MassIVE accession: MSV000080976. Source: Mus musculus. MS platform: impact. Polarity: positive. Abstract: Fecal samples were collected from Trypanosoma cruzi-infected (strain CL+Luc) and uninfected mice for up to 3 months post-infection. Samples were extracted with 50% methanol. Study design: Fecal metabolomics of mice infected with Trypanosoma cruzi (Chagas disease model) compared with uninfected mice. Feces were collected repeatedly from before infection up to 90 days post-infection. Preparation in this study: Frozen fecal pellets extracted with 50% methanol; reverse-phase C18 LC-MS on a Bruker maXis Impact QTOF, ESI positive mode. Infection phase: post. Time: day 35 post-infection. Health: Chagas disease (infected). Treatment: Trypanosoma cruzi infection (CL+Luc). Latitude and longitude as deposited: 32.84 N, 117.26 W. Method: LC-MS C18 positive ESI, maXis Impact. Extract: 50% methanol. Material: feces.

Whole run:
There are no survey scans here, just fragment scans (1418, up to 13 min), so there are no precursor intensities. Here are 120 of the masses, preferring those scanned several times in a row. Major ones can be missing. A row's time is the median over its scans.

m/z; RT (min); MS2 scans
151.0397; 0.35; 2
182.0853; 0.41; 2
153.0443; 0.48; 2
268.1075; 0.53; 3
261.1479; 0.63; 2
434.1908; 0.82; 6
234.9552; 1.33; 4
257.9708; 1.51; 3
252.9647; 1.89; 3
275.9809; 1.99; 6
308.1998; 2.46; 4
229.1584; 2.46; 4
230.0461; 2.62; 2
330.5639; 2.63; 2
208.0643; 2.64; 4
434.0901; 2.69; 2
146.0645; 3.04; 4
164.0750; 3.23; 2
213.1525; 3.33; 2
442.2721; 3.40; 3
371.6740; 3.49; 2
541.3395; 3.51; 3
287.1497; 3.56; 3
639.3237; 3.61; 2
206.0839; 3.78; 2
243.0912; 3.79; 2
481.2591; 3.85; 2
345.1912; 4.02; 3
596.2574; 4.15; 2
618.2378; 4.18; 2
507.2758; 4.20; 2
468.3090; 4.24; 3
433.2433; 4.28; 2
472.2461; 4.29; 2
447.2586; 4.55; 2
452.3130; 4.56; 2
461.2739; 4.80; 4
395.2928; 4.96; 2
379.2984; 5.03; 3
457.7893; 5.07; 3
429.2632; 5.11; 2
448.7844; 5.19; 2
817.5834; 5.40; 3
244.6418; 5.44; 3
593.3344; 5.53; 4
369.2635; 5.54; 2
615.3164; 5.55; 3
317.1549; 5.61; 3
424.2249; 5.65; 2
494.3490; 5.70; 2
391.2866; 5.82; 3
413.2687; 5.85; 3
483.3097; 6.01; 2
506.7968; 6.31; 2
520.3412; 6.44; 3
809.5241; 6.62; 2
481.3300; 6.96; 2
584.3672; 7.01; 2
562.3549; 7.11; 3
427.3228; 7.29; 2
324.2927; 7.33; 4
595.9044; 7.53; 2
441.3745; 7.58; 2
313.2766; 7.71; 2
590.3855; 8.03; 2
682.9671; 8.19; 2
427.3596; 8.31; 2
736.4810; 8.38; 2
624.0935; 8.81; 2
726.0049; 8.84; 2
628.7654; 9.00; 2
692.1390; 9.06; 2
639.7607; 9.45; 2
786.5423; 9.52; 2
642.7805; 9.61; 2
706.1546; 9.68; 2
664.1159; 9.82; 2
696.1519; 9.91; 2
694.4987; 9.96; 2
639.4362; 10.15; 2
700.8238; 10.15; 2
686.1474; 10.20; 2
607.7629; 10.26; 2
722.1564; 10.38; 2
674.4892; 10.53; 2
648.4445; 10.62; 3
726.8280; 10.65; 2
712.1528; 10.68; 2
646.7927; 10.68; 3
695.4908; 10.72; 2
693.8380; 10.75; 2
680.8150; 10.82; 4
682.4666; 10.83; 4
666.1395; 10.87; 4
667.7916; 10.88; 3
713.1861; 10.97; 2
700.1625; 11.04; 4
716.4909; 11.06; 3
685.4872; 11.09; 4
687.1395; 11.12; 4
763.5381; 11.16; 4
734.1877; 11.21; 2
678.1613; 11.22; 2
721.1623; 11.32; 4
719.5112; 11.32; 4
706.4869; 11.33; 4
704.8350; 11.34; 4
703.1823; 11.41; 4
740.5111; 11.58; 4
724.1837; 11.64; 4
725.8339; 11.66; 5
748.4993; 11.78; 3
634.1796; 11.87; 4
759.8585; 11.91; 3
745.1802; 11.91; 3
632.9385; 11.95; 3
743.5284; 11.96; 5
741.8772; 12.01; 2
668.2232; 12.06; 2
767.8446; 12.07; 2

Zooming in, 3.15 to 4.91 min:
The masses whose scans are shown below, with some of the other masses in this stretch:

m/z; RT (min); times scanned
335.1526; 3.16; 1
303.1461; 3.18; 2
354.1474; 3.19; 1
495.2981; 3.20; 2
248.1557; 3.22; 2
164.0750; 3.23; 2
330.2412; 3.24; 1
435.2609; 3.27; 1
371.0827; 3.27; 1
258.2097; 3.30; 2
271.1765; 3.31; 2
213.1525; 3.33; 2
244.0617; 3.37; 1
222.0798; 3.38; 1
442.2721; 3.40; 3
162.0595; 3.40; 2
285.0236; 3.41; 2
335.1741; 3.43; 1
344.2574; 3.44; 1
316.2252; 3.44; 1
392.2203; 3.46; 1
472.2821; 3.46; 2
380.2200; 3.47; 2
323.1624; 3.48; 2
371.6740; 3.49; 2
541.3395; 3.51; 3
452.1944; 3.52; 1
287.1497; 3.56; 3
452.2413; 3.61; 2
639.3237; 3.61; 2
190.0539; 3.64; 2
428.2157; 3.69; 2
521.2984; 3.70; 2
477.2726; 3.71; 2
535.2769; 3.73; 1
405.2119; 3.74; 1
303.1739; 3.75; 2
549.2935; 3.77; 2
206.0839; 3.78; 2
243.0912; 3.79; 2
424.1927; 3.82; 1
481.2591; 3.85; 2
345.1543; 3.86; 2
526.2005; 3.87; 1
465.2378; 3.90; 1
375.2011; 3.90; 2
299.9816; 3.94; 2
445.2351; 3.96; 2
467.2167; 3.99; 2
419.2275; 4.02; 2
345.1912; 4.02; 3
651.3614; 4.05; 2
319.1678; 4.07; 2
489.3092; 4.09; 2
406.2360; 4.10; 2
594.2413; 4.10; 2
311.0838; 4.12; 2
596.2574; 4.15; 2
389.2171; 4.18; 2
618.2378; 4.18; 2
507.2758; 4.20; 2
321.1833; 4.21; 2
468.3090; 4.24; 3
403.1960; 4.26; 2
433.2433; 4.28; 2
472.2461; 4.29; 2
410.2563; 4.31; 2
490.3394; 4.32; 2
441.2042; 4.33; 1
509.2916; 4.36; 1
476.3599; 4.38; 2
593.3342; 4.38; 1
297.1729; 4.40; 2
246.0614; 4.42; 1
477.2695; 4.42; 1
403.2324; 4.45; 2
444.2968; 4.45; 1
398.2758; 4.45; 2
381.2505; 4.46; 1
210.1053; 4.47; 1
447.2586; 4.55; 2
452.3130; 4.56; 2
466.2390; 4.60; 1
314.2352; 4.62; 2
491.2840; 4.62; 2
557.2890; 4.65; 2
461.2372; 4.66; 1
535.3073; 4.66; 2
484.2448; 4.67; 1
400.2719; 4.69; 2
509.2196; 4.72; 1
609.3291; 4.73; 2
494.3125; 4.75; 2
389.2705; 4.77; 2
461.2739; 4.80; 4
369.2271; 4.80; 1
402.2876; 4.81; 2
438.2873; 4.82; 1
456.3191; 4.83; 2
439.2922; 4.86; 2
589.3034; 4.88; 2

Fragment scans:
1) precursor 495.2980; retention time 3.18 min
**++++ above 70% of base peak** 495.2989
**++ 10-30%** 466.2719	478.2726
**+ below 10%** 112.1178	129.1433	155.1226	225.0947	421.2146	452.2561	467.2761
Ion C28H39N4O4+, likely [M+H]+ of C28H38N4O4; structure open. Estimated probability 0.77. Class: Macrolactams.
Peak formulas, by exact mass:
- 421.2146: C25H29N2O4+
- 452.2561: C26H34N3O4+
- 466.2719: C27H36N3O4+
- 478.2726: C28H36N3O4+
- 495.2989: precursor
Possible structures for C28H38N4O4 [M+H]+ (probability):
- O=C1CC2NCCCNCCCCN(CCCN1)C(=O)CCc1ccc(O)c(c1)Oc1ccc2cc1 (in silico) 0.17
- other 0.83

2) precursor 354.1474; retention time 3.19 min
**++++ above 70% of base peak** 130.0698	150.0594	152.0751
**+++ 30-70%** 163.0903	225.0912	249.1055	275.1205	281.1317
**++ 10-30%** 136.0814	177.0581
No confident match or formula.

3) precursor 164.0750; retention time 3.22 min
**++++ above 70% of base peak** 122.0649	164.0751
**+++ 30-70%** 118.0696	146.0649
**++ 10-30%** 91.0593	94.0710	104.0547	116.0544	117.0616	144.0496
Tentative composition C6H14NO2S+. A better scan would help confirm this. Estimated probability 0.86.
Peak formulas, by exact mass:
- 91.0593: C4H11S+
- 104.0547: C4H10NS+
- 116.0544: C5H10NS+
- 118.0696: C5H12NS+
- 122.0649: C4H12NOS+
- 146.0649: C6H12NOS+
- 164.0751: precursor

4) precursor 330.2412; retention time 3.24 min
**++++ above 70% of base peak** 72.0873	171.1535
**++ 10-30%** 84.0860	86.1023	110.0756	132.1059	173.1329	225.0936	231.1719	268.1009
Tentative composition C16H32N3O4+. Much of the strong signal is not assigned to this ion.

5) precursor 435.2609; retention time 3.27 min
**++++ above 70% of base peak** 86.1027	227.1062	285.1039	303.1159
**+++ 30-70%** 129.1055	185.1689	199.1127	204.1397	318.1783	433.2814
Not annotated.

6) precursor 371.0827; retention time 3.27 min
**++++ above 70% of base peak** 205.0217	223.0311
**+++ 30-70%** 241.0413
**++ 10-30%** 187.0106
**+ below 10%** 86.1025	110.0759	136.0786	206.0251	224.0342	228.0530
Reads as metal adduct ion. A better scan would help confirm this. Estimated probability 0.68.

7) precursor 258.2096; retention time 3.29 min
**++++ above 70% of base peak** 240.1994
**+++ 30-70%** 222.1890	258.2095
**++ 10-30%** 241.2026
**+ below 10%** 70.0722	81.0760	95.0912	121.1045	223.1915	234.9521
Precursor loses H2O to 240.1994, 2 H2O to 222.1890.

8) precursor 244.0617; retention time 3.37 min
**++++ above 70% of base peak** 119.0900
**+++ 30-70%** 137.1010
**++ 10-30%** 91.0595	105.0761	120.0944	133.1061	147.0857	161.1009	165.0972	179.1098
Tentative composition C8H15NNaO4S+. Another ion of the same compound would help confirm this. Much of the strong signal is not assigned to this ion.

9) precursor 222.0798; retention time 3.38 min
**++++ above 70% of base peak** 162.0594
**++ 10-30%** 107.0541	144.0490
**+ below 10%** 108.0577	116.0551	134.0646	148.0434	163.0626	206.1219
Ion C8H16NO4S+, likely [M+H]+ of C8H15NO4S; structure open. Estimated probability 0.80.
Peak formulas, by exact mass:
- 107.0541: C4H11OS+
- 134.0646: C5H12NOS+
- 144.0490: C6H10NOS+
- 148.0434: C5H10NO2S+
- 162.0594: C6H12NO2S+

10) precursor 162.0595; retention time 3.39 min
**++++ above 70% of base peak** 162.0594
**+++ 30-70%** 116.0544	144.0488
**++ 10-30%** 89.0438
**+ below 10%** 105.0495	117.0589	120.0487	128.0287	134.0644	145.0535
Ion C6H12NO2S+, likely [M+H]+ of C6H11NO2S; structure open. Estimated probability 0.72.
Peak formulas, by exact mass:
- 116.0544: C5H10NS+
- 120.0487: C4H10NOS+
- 134.0644: C5H12NOS+
- 144.0488: C6H10NOS+
- 162.0594: precursor

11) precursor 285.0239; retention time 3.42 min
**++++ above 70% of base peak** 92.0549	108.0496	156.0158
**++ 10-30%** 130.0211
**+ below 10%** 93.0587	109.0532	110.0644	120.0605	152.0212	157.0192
[M+H]+ of C10H9ClN4O2S, probably Sulfachloropyridazine, Nc1ccc(S(=O)(=O)Nc2ccc(Cl)nn2)cc1. Much of the strong signal is not assigned to this ion.

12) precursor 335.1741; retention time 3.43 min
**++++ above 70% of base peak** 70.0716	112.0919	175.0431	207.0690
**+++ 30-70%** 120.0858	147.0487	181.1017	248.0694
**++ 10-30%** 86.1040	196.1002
Tentative composition C16H23N4O4+. A better scan would help confirm this. Much of the strong signal is not assigned to this ion.

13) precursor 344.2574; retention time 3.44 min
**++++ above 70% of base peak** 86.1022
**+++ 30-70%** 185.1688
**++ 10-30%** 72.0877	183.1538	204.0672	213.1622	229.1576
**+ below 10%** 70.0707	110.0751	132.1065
Ion C17H34N3O4+, likely [M+H]+ of C17H33N3O4; structure open. Much of the strong signal is not assigned to this ion.

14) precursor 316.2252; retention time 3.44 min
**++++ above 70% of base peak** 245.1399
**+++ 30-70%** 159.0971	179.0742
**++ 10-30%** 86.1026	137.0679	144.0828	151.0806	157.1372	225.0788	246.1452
Tentative composition C15H30N3O4+. A better scan would help confirm this. Much of the strong signal is not assigned to this ion.

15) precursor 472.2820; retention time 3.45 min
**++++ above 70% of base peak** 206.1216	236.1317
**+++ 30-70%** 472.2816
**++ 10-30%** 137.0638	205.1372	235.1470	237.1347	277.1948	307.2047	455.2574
Tentative composition C26H38N3O5+. Estimated probability 0.64.
Peak formulas, by exact mass:
- 235.1470: C13H19N2O2+
- 236.1317: C16H16N2+•
- 307.2047: C17H27N2O3+
- 455.2574: C26H35N2O5+
- 472.2816: precursor
Possible structures for C26H37N3O5 [M+H]+ (probability):
- COc1cc(CCC(=O)NCCCN(CCCCN)C(=O)CCc2ccc(O)cc2)ccc1O (in silico) 0.07
- COc1cc(CCC(=O)NCCCCNCCCNC(=O)CCc2ccc(O)cc2)ccc1O (in silico) 0.03
- other 0.90

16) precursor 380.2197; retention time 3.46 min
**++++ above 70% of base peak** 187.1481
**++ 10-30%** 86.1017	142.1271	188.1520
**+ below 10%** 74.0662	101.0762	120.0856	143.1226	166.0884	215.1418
Ion C19H30N3O5+, likely [M+H]+ of C19H29N3O5; structure open. Estimated probability 0.92. Class: Polypeptides.
Peak formulas, by exact mass:
- 187.1481: C14H19+
- 215.1418: C10H19N2O3+
Possible structures for C19H29N3O5 [M+H]+ (probability):
- Thr-Leu-Phe, CC(C)CC(NC(=O)C(N)C(C)O)C(=O)NC(Cc1ccccc1)C(=O)O 0.12
- Thr-Ile-Phe, CCC(C)C(NC(=O)C(N)C(C)O)C(=O)NC(Cc1ccccc1)C(=O)O 0.11
- other 0.77

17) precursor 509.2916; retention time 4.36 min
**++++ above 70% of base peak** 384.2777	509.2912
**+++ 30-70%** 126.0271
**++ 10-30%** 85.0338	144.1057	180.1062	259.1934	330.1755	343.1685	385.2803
Ion C23H45N2O8S+, likely [M+H]+ of C23H44N2O8S; structure open. Estimated probability 0.78.
Peak formulas, by exact mass:
- 180.1062: C7H18NO2S+
- 259.1934: C14H27O4+
- 330.1755: C16H28NO4S+
- 384.2777: C21H38NO5+
- 509.2912: precursor
Possible structures for C23H44N2O8S [M+H]+ (probability):
- C[N+](C)(C)CC(CC(=O)[O-])OC(=O)CCCCCCCCCCCCC(=O)NCCS(=O)(=O)O (in silico) 0.23
- other 0.77

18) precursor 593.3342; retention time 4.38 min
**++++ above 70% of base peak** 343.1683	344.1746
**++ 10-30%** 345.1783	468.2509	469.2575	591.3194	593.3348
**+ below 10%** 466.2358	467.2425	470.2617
Ion C33H45N4O6+, likely [M+H]+ of C33H44N4O6; structure open. Estimated probability 0.88. Class: Tetrapyrroles and derivatives.
Peak formulas, by exact mass:
- 343.1683: C19H23N2O4+
- 344.1746: C19H24N2O4+•
- 466.2358: C26H32N3O5+
- 467.2425: C28H35O6+
- 468.2509: C26H34N3O5+
- 469.2575: C26H35N3O5+•
- 593.3348: precursor
Possible structures for C33H44N4O6 [M+H]+ (probability):
- CCC1=C(C)C(=O)NC1CC1=NC(=Cc2[nH]c(CC3NC(=O)C(CC)C3C)c(C)c2CCC(=O)O)C(CCC(=O)O)=C1C (in silico) 0.12
- CCC=C(C)C(Cc1[nH]c(C=C2N=C(CC3NC(=O)C(C)=C3CC)C(C)=C2CCC(=O)O)c(CCC(=O)O)c1C)NC=O 0.04
- other 0.84

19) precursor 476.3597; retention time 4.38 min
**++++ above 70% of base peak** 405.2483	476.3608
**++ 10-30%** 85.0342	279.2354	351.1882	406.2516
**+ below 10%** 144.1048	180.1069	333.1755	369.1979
Tentative composition C25H50NO7+. Much of the strong signal is not assigned to this ion.

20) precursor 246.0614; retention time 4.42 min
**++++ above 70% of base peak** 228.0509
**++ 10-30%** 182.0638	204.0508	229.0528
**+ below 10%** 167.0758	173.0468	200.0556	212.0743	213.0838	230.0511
Precursor loses H2O to 228.0509, C2H2O to 204.0508. Formula candidates: C9H12NO7+ 0.95. If right, neutral C9H11NO7, [M+H]+. Under C9H12NO7+: fragments: 228.0509 C9H10NO6+, 204.0508 C7H10NO6+, 200.0556 C8H10NO5+, 173.0468 C7H9O5+.

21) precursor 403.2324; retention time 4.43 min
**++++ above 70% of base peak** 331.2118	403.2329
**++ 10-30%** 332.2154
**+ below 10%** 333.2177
Ion C18H36NaO8+, likely [M+Na]+ of C18H36O8; structure open. Estimated probability 0.85.

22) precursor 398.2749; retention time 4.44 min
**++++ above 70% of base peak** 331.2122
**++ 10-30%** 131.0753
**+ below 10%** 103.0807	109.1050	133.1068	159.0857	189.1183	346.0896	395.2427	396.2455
Comes out with scan 21, and together they fit one molecule, C18H36O8, as [M+Na]+ there and [M+NH4]+ here. That would make the ion C18H40NO8+.
Peak formulas, by exact mass:
- 331.2122: C17H31O6+

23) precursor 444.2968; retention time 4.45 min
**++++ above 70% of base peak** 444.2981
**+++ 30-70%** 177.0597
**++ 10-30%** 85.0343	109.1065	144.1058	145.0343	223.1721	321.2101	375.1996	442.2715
Unknown.

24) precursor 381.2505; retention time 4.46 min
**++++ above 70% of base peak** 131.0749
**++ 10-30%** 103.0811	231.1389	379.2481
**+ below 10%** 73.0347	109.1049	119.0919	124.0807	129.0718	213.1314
Elutes with scan 21, and the two masses fit one molecule, C18H36O8, as [M+Na]+ there and [M+H]+ here. The ion is then C18H37O8+.

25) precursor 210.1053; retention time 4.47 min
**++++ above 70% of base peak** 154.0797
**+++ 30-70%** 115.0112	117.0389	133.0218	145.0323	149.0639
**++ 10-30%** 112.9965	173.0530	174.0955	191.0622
Not annotated.

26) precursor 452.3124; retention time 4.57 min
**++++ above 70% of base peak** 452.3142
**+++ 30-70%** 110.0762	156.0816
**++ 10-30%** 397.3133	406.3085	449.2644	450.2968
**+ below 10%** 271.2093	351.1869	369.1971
Tentative composition C24H42N3O5+.

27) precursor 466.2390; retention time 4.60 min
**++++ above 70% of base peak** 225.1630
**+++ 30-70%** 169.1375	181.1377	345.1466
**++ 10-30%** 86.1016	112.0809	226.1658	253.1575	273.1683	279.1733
Tentative composition C23H36N3O5S+. A better scan would help confirm this.

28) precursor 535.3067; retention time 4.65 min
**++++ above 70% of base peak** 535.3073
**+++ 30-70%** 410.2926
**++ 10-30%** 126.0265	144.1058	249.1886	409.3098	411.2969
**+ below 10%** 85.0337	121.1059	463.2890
Tentative composition C25H47N2O8S+. Estimated probability 0.64.
Peak formulas, by exact mass:
- 126.0265: C5H6N2S+•
- 249.1886: C13H29O2S+
- 410.2926: C23H40NO5+
- 463.2890: C22H43N2O6S+
- 535.3073: precursor
Possible structures for C25H46N2O8S [M+H]+ (probability):
- C[N+](C)(C)CC(CC(=O)[O-])OC(=O)CCCCCCCC=CCCCCCC(=O)NCCS(=O)(=O)O (in silico) 0.22
- other 0.78

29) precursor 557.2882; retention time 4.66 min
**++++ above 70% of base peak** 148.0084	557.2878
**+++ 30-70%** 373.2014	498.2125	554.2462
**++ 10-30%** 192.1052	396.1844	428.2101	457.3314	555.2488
Ion C25H46N2NaO8S+, likely [M+Na]+ of C25H46N2O8S; structure open. Another ion of the same compound would help confirm this. Estimated probability 0.73.
Peak formulas, by exact mass:
- 148.0084: C5H5N2NaS+•
- 192.1052: C8H18NO2S+
- 396.1844: C18H31NNaO5S+
- 457.3314: C24H45N2O6+
- 557.2878: precursor

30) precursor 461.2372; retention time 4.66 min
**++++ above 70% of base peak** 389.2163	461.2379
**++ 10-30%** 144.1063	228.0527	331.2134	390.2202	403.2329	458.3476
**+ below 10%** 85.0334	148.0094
Tentative composition C20H38NaO10+. Estimated probability 0.64.
Peak formulas, by exact mass:
- 389.2163: C17H34NaO8+
- 461.2379: precursor
Possible structures for C20H38O10 [M+Na]+ (probability):
- C=CCOCCOCCOCCOCCOCCOCCOCCOCCC(=O)O 0.47
- other 0.53

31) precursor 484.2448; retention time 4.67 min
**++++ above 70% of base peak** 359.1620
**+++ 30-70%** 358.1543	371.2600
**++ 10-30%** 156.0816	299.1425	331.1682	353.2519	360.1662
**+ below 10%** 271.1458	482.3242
Tentative composition C26H34N3O6+. A better scan would help confirm this. Estimated probability 0.82.
Peak formulas, by exact mass:
- 156.0816: C11H10N+
- 271.1458: C16H19N2O2+
- 299.1425: C17H19N2O3+
- 331.1682: C18H23N2O4+
- 353.2519: C24H33O2+
- 358.1543: C19H22N2O5+•
- 359.1620: C19H23N2O5+

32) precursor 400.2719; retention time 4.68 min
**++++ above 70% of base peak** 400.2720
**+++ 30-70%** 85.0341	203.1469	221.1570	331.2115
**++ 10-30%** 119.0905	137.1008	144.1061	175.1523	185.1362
The ion is C21H38NO6+. Much of the strong signal is not assigned to this ion.

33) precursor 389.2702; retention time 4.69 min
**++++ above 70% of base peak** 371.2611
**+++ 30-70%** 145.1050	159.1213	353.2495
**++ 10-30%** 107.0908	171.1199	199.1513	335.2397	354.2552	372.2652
The ion is C24H37O4+. A better scan would help confirm this. Much of the strong signal is not assigned to this ion.

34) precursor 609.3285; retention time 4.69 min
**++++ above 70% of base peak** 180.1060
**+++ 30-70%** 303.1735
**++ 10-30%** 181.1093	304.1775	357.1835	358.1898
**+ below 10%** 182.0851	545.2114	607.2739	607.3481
Ion C33H45N4O7+, likely [M+H]+ of C33H44N4O7; structure open.

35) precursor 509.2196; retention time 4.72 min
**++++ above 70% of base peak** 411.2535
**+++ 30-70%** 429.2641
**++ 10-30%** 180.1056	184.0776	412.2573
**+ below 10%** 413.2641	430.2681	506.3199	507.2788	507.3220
Ion C24H38NaO8S+, likely [M+Na]+ of C24H38O8S; structure open. A better scan would help confirm this. Estimated probability 0.73.
Peak formulas, by exact mass:
- 411.2535: C24H36NaO4+
- 429.2641: C24H38NaO5+

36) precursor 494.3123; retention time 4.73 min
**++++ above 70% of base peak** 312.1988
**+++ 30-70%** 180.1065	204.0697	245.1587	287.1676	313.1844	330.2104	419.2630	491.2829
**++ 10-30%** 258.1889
Tentative composition C27H44NO7+. This spectrum alone may not be enough to confirm it.

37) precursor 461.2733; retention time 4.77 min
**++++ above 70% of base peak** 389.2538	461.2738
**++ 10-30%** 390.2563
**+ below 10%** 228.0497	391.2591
Ion C21H42NaO9+, likely [M+Na]+ of C21H42O9; structure open. A better scan would help confirm this. Estimated probability 0.91.
Possible structures for C21H42O9 [M+Na]+ (probability):
- CCCCCCOCCOCCOCCOCCOCCOCCOCCC(=O)O 0.35
- CC(O)COC(C)COC(C)COC(C)COC(C)COC(C)COCCC(=O)O 0.15
- other 0.50

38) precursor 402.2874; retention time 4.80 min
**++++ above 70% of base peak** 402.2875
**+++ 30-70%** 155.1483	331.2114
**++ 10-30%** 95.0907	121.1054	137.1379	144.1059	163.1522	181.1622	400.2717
Tentative composition C21H40NO6+. A better scan would help confirm this. Much of the strong signal is not assigned to this ion.

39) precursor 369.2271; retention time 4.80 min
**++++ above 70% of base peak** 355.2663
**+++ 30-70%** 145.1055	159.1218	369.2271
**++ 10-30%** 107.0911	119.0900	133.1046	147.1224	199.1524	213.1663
The ion is C18H34NaO6+. Another ion of the same compound would help confirm this. Much of the strong signal is not assigned to this ion.

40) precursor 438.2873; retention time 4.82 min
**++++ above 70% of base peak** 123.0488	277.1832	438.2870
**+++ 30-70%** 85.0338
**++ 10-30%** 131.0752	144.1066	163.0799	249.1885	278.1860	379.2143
Tentative composition C24H40NO6+. A better scan would help confirm this.

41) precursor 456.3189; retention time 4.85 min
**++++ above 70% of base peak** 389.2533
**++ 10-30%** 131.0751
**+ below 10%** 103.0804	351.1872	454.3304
Comes out with scan 37, and together they fit one molecule, C21H42O9, as [M+Na]+ there and [M+NH4]+ here. That would make the ion C21H46NO9+.

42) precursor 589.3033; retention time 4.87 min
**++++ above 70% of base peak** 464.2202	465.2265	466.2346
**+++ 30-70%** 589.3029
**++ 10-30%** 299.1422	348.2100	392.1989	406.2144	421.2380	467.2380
Ion C33H41N4O6+, likely [M+H]+ of C33H40N4O6; structure open. Estimated probability 0.87. Class: Tetrapyrroles and derivatives.
Peak formulas, by exact mass:
- 299.1422: C17H19N2O3+
- 348.2100: C22H26N3O+
- 392.1989: C23H26N3O3+
- 406.2144: C24H28N3O3+
- 464.2202: C26H30N3O5+
- 465.2265: C26H31N3O5+•
- 466.2346: C26H32N3O5+
- 589.3029: precursor
Possible structures for C33H40N4O6 [M+H]+ (probability):
- CC=C1C(=CC2=NC(=Cc3[nH]c(CC4NC(=O)C(CC)=C4C)c(C)c3CCC(=O)O)C(CCC(=O)O)=C2C)NC(=O)C1C (in silico) 0.13
- other 0.87

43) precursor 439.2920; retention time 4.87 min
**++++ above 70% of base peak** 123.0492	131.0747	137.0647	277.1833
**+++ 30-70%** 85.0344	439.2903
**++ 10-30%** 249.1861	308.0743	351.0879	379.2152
Elutes with scan 37, and the two masses fit one molecule, C21H42O9, as [M+Na]+ there and [M+H]+ here. So this ion is probably C21H43O9+.

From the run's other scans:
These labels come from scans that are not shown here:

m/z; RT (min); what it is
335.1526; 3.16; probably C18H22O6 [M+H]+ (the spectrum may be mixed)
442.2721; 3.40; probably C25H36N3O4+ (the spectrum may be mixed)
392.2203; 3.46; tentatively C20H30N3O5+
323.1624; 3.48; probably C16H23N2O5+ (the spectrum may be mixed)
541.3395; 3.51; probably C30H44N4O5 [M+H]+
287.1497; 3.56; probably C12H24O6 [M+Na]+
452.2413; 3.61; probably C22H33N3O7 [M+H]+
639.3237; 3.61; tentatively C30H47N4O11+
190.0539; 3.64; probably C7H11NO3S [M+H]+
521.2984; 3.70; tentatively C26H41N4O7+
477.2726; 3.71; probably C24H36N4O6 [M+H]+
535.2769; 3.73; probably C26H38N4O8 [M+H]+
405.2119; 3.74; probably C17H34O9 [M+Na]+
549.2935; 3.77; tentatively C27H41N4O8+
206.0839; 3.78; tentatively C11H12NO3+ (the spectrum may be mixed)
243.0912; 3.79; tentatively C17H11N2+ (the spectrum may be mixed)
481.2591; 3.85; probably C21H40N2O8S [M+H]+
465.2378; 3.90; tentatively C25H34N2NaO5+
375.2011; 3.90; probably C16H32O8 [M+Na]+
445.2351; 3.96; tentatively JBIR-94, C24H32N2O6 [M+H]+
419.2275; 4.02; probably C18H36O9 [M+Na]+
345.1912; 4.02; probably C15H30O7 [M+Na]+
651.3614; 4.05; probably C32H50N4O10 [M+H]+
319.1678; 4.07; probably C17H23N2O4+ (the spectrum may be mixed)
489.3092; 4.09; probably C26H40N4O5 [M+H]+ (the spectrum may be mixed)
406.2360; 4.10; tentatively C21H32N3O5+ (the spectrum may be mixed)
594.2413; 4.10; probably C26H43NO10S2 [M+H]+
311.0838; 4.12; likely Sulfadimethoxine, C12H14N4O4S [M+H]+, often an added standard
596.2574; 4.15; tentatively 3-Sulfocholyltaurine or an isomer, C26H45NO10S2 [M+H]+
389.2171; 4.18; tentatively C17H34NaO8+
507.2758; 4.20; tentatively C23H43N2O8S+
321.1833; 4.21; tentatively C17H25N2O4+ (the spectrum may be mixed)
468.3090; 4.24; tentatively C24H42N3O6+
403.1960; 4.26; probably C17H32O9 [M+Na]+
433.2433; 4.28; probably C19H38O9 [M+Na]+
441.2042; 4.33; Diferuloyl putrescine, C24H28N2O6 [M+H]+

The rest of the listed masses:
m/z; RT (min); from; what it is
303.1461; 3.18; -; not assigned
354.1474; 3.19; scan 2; not assigned
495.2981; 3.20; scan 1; probably C28H38N4O4 [M+H]+
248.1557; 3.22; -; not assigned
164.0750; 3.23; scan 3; tentatively C6H14NO2S+
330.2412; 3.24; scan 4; tentatively C16H32N3O4+ (the spectrum may be mixed)
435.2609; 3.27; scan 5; not assigned
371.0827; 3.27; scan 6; probably a metal adduct ion
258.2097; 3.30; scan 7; not assigned
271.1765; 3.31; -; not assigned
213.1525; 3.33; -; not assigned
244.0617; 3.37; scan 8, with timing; probably [M+Na]+ of the molecule that gives 222.0798 (C8H15NO4S)
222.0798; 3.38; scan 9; probably C8H15NO4S [M+H]+
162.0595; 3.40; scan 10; probably C6H11NO2S [M+H]+
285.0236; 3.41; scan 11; likely Sulfachloropyridazine, C10H9ClN4O2S [M+H]+ (the spectrum may be mixed), often an added standard
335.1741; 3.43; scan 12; tentatively C16H23N4O4+ (the spectrum may be mixed)
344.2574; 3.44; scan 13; probably C17H33N3O4 [M+H]+ (the spectrum may be mixed)
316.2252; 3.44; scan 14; tentatively C15H30N3O4+ (the spectrum may be mixed)
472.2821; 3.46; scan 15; tentatively C26H38N3O5+
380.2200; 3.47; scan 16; probably C19H29N3O5 [M+H]+
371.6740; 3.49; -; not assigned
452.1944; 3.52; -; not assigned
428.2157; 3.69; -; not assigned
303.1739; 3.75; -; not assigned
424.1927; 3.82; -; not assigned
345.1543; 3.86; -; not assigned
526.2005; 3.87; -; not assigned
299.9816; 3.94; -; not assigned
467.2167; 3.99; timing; probably [M+Na]+ of the molecule that gives 445.2351 (tentatively JBIR-94)
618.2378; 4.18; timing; probably [M+Na]+ of the molecule that gives 596.2574 (tentatively 3-Sulfocholyltaurine or an isomer)
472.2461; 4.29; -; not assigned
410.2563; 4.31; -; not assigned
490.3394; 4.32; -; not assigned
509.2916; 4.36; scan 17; probably C23H44N2O8S [M+H]+
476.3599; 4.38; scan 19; tentatively C25H50NO7+ (the spectrum may be mixed)
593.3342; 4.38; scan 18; probably C33H44N4O6 [M+H]+
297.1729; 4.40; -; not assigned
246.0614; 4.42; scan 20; not assigned
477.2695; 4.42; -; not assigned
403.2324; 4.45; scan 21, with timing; probably [M+Na]+ of the molecule that gives 398.2758 (C18H36O8)
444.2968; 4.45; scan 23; not assigned
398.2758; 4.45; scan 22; probably C18H36O8 [M+NH4]+
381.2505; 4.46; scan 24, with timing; probably [M+H]+ of the molecule that gives 398.2758 (C18H36O8)
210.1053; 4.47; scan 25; not assigned
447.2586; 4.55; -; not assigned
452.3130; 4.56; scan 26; tentatively C24H42N3O5+
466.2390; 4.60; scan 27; tentatively C23H36N3O5S+
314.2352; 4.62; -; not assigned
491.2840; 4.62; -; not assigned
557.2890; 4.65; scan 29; probably C25H46N2O8S [M+Na]+
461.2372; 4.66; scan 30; tentatively C20H38NaO10+
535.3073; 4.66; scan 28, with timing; probably [M+H]+ of the molecule that gives 557.2890 (C25H46N2O8S)
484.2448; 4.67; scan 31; tentatively C26H34N3O6+
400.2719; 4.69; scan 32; probably C21H38NO6+ (the spectrum may be mixed)
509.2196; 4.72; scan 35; probably C24H38O8S [M+Na]+
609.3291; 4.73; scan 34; probably C33H44N4O7 [M+H]+
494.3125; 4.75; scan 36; tentatively C27H44NO7+
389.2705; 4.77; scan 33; probably C24H37O4+ (the spectrum may be mixed)
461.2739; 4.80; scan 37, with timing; probably [M+Na]+ of the molecule that gives 456.3191 (C21H42O9)
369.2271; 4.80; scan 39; probably C18H34NaO6+ (the spectrum may be mixed)
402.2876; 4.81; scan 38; tentatively C21H40NO6+ (the spectrum may be mixed)
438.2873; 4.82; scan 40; tentatively C24H40NO6+
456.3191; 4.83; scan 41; probably C21H42O9 [M+NH4]+
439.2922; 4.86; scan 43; tentatively C21H43O9+ (the spectrum may be mixed)
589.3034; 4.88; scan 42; probably C33H40N4O6 [M+H]+

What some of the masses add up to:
- At 3.38 min, 2 masses probably come from one molecule, C8H15NO4S: 222.0798 [M+H]+ and 244.0617 [M+Na]+.
- At 3.96 min, 2 masses probably come from one molecule, tentatively JBIR-94 (C24H32N2O6): 445.2351 [M+H]+ and 467.2167 [M+Na]+.
- At 4.15 min, 2 masses probably come from one molecule, tentatively 3-Sulfocholyltaurine or an isomer (C26H45NO10S2): 596.2574 [M+H]+ and 618.2378 [M+Na]+.
- At 4.45 min, 3 masses probably come from one molecule, C18H36O8: 398.2758 [M+NH4]+, 381.2505 [M+H]+ and 403.2324 [M+Na]+.
- At 4.65 min, 2 masses probably come from one molecule, C25H46N2O8S: 557.2890 [M+Na]+ and 535.3073 [M+H]+.
- At 4.83 min, 2 masses probably come from one molecule, C21H42O9: 456.3191 [M+NH4]+ and 461.2739 [M+Na]+.